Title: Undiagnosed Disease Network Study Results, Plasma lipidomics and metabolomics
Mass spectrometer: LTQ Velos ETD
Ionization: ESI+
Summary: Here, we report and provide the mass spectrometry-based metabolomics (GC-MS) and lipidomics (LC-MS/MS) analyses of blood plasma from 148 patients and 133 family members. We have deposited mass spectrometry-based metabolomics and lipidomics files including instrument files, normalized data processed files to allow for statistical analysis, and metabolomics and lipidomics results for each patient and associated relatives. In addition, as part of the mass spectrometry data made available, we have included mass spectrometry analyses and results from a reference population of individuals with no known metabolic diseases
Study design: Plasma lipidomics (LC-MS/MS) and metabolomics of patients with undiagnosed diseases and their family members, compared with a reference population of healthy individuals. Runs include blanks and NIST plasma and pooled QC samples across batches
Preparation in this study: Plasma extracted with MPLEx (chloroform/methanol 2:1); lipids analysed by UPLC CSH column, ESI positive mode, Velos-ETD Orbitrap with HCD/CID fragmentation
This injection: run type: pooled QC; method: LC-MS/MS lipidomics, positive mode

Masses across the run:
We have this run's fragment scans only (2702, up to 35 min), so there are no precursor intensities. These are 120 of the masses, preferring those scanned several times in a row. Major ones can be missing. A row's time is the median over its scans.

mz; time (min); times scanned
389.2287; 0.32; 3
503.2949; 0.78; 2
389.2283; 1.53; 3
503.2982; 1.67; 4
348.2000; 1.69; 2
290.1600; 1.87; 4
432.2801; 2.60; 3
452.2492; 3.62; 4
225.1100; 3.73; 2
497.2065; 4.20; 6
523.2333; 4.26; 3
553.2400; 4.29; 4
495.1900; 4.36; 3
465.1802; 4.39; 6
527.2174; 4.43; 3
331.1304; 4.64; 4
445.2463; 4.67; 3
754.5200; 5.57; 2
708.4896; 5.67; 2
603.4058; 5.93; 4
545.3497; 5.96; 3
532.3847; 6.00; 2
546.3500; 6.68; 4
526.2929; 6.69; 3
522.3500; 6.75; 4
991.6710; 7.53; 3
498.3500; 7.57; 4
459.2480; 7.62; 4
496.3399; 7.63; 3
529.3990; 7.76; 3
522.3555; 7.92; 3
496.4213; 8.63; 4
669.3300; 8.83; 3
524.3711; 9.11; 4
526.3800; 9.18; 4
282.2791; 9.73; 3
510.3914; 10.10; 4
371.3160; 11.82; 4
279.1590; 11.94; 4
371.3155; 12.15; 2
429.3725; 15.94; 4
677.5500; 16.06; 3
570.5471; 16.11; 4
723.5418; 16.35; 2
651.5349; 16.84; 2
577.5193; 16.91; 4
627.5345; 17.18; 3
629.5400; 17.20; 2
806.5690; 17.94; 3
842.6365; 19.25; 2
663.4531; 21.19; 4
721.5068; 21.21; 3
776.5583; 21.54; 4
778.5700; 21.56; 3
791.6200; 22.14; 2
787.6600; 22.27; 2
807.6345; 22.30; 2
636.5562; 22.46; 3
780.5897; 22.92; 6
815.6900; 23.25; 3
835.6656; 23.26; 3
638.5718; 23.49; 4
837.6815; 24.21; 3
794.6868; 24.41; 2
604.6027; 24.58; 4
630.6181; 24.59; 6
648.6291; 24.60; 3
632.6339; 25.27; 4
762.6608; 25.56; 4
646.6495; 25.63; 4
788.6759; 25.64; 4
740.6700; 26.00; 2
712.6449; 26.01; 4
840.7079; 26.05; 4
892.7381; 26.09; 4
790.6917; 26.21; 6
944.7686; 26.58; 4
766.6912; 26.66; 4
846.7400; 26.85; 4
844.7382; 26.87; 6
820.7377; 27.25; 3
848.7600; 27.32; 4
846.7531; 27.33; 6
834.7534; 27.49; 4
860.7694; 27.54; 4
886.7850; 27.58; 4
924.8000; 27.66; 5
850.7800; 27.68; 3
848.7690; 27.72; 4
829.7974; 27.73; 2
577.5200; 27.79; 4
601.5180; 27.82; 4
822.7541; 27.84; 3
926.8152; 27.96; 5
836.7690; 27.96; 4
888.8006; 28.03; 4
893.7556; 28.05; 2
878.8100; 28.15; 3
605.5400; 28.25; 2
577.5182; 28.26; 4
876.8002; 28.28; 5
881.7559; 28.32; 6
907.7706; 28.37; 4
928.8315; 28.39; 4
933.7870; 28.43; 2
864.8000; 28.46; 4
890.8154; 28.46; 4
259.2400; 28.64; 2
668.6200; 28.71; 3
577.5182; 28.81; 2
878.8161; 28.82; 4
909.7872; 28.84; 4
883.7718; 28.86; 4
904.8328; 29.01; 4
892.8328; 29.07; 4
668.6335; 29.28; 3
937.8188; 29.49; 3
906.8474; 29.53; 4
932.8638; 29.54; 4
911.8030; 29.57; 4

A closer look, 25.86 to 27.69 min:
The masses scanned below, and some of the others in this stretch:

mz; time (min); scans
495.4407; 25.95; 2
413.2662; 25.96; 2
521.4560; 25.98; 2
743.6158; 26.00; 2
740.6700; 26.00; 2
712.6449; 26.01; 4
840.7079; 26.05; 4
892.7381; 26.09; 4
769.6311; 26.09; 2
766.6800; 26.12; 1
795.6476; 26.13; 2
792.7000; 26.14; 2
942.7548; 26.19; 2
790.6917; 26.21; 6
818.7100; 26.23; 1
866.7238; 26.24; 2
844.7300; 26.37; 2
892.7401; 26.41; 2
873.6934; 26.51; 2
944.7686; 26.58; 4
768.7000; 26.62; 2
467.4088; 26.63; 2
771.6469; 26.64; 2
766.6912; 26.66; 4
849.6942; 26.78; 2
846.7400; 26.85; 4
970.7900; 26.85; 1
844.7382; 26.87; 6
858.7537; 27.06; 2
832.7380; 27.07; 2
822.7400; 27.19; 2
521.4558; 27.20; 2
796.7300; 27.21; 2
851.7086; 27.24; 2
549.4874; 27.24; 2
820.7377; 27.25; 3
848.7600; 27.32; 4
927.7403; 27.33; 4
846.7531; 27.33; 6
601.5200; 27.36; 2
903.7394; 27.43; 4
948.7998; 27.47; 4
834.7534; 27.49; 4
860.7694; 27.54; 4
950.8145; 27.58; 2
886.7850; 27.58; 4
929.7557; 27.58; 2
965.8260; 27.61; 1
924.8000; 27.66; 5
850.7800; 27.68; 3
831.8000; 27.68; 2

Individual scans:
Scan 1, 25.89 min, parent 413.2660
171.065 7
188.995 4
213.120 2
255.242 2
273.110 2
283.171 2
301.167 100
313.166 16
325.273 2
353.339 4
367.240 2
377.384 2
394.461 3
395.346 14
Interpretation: The ion is C24H38NaO4+. Another ion of the same compound would help confirm this.

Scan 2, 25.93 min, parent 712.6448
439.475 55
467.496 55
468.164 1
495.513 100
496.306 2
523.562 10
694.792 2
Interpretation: Ion formula probably C43H86NO6+. A better scan would help confirm this.
Peak formulas, by exact mass:
- m/z 495.513 C33H67O2+

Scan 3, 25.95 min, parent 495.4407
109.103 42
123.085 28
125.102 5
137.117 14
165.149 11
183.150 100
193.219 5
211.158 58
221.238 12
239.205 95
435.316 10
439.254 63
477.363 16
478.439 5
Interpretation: The ion is C31H59O4+. A better scan would help confirm this. Some main peaks are unassigned, so the spectrum may be mixed.

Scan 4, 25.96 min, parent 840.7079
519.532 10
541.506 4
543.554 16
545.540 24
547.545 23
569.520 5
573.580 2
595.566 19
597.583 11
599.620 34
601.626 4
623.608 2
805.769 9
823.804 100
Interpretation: Ion formula probably C53H94NO6+.

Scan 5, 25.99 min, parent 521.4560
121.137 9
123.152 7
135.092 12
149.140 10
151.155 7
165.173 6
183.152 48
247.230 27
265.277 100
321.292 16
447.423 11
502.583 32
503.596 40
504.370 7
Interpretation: The ion is C33H61O4+. A better scan would help confirm this. Some main peaks are unassigned, so the spectrum may be mixed.

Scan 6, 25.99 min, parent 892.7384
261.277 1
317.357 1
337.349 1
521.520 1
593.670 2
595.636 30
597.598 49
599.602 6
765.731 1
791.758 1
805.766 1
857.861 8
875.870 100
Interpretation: Ion formula probably C57H98NO6+. Some main peaks are unassigned, so the spectrum may be mixed.

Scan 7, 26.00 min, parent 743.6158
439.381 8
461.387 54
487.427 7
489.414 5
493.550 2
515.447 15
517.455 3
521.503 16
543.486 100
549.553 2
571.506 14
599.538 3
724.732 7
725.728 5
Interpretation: Ion formula probably C45H84NaO6+. A better scan would help confirm this.

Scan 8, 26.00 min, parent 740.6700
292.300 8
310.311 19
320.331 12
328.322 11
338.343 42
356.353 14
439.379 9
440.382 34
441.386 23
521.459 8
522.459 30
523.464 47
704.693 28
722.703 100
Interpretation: Neutral losses: HCl to 704.693. No confident formula. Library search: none.

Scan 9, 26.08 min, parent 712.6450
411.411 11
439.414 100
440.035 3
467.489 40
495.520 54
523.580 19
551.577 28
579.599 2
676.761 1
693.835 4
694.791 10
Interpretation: Ion formula probably C43H86NO6+.
Peak formulas, by exact mass:
- m/z 439.414 C28H55O3+
- m/z 523.580 C36H75O+
- m/z 551.577 C37H75O2+

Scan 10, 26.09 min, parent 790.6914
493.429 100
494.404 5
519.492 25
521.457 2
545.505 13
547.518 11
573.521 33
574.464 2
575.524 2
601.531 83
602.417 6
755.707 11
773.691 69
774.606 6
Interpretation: The ion is C49H92NO6+.

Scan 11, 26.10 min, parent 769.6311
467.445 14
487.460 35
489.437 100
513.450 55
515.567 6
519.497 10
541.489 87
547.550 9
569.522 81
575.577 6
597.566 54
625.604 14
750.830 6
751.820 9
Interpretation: The ion is C47H86NaO6+. A better scan would help confirm this.

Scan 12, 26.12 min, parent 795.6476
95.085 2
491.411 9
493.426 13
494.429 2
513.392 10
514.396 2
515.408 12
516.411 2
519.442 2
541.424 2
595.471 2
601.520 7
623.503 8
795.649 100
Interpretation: Ion formula probably C49H88NaO6+.
Peak formulas, by exact mass:
- m/z 95.085 C7H11+
- m/z 491.411 C31H55O4+
- m/z 493.426 C31H57O4+
- m/z 519.442 C33H59O4+
- m/z 595.471 C37H64NaO4+
- m/z 601.520 C39H69O4+
- m/z 623.503 C39H68NaO4+
- m/z 795.649 precursor

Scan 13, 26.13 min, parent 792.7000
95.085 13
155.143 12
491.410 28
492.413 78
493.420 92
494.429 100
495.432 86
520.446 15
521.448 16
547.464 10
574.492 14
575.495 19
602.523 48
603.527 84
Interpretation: Low-mass fragments fit 155.143 C10H19O+, 95.085 C7H11+. No confident formula. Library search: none.

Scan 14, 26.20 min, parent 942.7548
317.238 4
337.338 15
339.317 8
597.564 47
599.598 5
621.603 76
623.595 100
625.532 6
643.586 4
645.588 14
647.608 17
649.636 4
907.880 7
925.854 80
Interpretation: Ion formula probably C61H100NO6+.

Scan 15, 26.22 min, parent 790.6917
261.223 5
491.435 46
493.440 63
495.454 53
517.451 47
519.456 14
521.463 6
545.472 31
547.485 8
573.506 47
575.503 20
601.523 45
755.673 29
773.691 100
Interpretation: The ion is C49H92NO6+. A better scan would help confirm this.

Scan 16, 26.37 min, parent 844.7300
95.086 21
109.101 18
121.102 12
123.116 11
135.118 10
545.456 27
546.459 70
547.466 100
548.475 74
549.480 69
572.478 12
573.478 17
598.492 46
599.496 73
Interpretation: Ion formula probably C53H96NO6+. What was isolated is the M+2 isotope of that ion.

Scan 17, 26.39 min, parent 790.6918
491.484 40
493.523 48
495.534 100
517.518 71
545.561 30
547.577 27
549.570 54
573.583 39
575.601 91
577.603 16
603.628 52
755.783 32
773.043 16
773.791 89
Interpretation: Ion formula probably C49H92NO6+. A better scan would help confirm this.

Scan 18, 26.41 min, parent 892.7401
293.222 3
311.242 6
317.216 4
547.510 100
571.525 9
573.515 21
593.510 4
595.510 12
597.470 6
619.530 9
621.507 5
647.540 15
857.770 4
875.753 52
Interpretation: Ion formula probably C57H98NO6+. A better scan would help confirm this.
Peak formulas, by exact mass:
- m/z 547.510 C36H67O3+
- m/z 571.525 C42H67+
- m/z 573.515 C37H67NO3+•
- m/z 595.510 C40H67O3+
- m/z 619.530 C39H71O5+
- m/z 621.507 C38H69O6+
- m/z 647.540 C44H71O3+

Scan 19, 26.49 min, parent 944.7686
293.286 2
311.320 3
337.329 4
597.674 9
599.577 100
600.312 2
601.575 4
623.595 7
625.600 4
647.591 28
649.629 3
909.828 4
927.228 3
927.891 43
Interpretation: C61H102NO6+; most likely C61H98O6 as [M+NH4]+. No structure assigned. A better scan would help confirm this.
Peak formulas, by exact mass:
- m/z 599.577 C41H75O2+
- m/z 601.575 C37H77O5+
- m/z 623.595 C40H79O4+

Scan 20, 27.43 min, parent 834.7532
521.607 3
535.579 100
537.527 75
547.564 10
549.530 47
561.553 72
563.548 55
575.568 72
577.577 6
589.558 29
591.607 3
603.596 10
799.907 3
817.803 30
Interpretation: Ion formula probably C52H100NO6+.

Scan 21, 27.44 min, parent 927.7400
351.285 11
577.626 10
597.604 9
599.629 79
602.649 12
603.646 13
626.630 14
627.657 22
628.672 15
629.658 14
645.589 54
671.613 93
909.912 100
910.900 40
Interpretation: The ion is C59H100NaO6+. A better scan would help confirm this.

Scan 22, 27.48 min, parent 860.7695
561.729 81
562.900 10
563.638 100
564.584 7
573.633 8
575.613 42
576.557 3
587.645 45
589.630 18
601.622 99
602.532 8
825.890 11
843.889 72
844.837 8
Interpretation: Ion formula probably C54H102NO6+.

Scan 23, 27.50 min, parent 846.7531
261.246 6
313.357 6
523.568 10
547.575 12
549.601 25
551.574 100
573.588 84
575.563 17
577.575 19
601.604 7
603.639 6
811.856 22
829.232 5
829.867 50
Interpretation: The ion is C53H100NO6+. A better scan would help confirm this.

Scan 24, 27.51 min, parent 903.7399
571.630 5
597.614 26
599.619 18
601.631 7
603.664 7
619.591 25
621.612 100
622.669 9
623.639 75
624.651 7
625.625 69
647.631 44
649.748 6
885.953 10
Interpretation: The ion is C57H100NaO6+. A better scan would help confirm this.

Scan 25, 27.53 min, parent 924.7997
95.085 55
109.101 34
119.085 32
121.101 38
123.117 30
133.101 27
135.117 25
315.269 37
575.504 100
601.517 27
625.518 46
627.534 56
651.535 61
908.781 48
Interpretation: Level 3: TG 56:6 | C59H102O6 | [M+NH4]+.
Peak formulas, by exact mass:
- m/z 95.085 C7H11+
- m/z 109.101 C8H13+
- m/z 119.085 C9H11+
- m/z 121.101 C9H13+
- m/z 123.117 C9H15+
- m/z 133.101 C10H13+
- m/z 135.117 C10H15+
- m/z 315.269 C22H35O+
- m/z 575.504 C37H67O4+
- m/z 601.517 C39H69O4+
- m/z 625.518 C41H69O4+
- m/z 627.534 C41H71O4+
- m/z 651.535 C43H71O4+
- m/z 908.781 C59H104O6+•

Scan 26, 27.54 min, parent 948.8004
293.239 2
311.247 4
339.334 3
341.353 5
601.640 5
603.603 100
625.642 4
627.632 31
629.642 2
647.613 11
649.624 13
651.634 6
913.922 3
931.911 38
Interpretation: Ion formula probably C61H106NO6+. A better scan would help confirm this.

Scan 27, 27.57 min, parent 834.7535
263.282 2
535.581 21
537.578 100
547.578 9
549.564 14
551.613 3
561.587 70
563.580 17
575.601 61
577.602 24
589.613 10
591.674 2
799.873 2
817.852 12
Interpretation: Ion formula probably C52H100NO6+. A better scan would help confirm this.

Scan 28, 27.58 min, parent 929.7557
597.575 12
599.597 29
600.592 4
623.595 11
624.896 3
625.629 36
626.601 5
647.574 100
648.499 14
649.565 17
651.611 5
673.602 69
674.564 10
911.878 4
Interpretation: Elutes with scan 25, and the two masses fit one molecule, C59H102O6, as [M+NH4]+ there and [M+Na]+ here. So this ion is probably C59H102NaO6+.
Peak formulas, by exact mass:
- m/z 599.597 C38H79O4+
- m/z 623.595 C40H79O4+
- m/z 651.611 C45H79O2+

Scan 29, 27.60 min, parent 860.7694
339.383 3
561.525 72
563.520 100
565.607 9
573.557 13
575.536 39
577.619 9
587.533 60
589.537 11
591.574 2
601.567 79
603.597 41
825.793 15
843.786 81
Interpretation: Ion formula probably C54H102NO6+.

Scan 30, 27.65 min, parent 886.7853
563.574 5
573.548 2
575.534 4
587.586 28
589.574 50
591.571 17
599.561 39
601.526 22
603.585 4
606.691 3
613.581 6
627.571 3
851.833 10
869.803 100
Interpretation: Ion formula probably C56H104NO6+.

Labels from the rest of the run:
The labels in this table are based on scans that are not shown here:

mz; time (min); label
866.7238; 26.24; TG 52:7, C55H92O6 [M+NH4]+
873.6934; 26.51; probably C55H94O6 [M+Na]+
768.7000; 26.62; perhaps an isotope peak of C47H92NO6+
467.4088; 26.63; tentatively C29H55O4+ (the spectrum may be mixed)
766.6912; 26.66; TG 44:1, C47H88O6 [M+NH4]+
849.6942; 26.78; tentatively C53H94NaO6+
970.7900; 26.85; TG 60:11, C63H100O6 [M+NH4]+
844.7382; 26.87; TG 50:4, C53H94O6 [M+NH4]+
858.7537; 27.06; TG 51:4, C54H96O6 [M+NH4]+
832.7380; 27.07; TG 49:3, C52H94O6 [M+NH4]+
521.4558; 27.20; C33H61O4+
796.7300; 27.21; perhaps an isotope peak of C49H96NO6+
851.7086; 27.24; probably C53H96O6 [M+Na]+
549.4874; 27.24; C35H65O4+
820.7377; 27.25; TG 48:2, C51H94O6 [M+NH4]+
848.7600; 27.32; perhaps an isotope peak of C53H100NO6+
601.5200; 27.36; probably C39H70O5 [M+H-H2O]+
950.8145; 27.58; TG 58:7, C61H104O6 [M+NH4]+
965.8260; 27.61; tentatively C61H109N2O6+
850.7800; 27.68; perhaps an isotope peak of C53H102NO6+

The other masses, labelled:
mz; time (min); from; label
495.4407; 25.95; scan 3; probably C31H59O4+ (the spectrum may be mixed)
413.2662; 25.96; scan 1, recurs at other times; probably C24H38NaO4+ (perhaps background, or a peak's tail)
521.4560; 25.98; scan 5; probably C33H61O4+ (the spectrum may be mixed)
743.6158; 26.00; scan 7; tentatively C45H84NaO6+
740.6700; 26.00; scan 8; unlabelled
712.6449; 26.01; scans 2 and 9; tentatively C43H86NO6+
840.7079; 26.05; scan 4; tentatively C53H94NO6+
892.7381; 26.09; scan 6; tentatively C57H98NO6+ (the spectrum may be mixed)
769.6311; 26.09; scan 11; probably C47H86NaO6+
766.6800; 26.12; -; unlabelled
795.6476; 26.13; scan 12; tentatively C49H88NaO6+
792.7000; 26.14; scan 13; unlabelled
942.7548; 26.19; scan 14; tentatively C61H100NO6+
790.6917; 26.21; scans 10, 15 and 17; probably C49H92NO6+
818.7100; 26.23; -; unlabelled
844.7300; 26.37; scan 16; perhaps an isotope peak of C53H96NO6+
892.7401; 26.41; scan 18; tentatively C57H98NO6+
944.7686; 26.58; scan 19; probably C61H98O6 [M+NH4]+
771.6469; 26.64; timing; probably [M+Na]+ of the molecule that gives 766.6912 (TG 44:1)
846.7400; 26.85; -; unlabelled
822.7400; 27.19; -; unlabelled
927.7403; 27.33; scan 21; probably C59H100NaO6+
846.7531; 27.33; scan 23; probably C53H100NO6+
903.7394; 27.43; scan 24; probably C57H100NaO6+
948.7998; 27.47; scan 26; tentatively C61H106NO6+
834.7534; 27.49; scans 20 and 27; tentatively C52H100NO6+
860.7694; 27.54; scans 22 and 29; tentatively C54H102NO6+
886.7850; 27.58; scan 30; tentatively C56H104NO6+
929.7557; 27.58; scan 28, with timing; probably [M+Na]+ of the molecule that gives 924.8000 (TG 56:6)
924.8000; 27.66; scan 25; TG 56:6, C59H102O6 [M+NH4]+
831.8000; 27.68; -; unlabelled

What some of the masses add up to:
- At 26.66 min, 2 masses probably come from one molecule, TG 44:1 (C47H88O6): 766.6912 [M+NH4]+ and 771.6469 [M+Na]+.
- At 27.66 min, 2 masses probably come from one molecule, TG 56:6 (C59H102O6): 924.8000 [M+NH4]+ and 929.7557 [M+Na]+.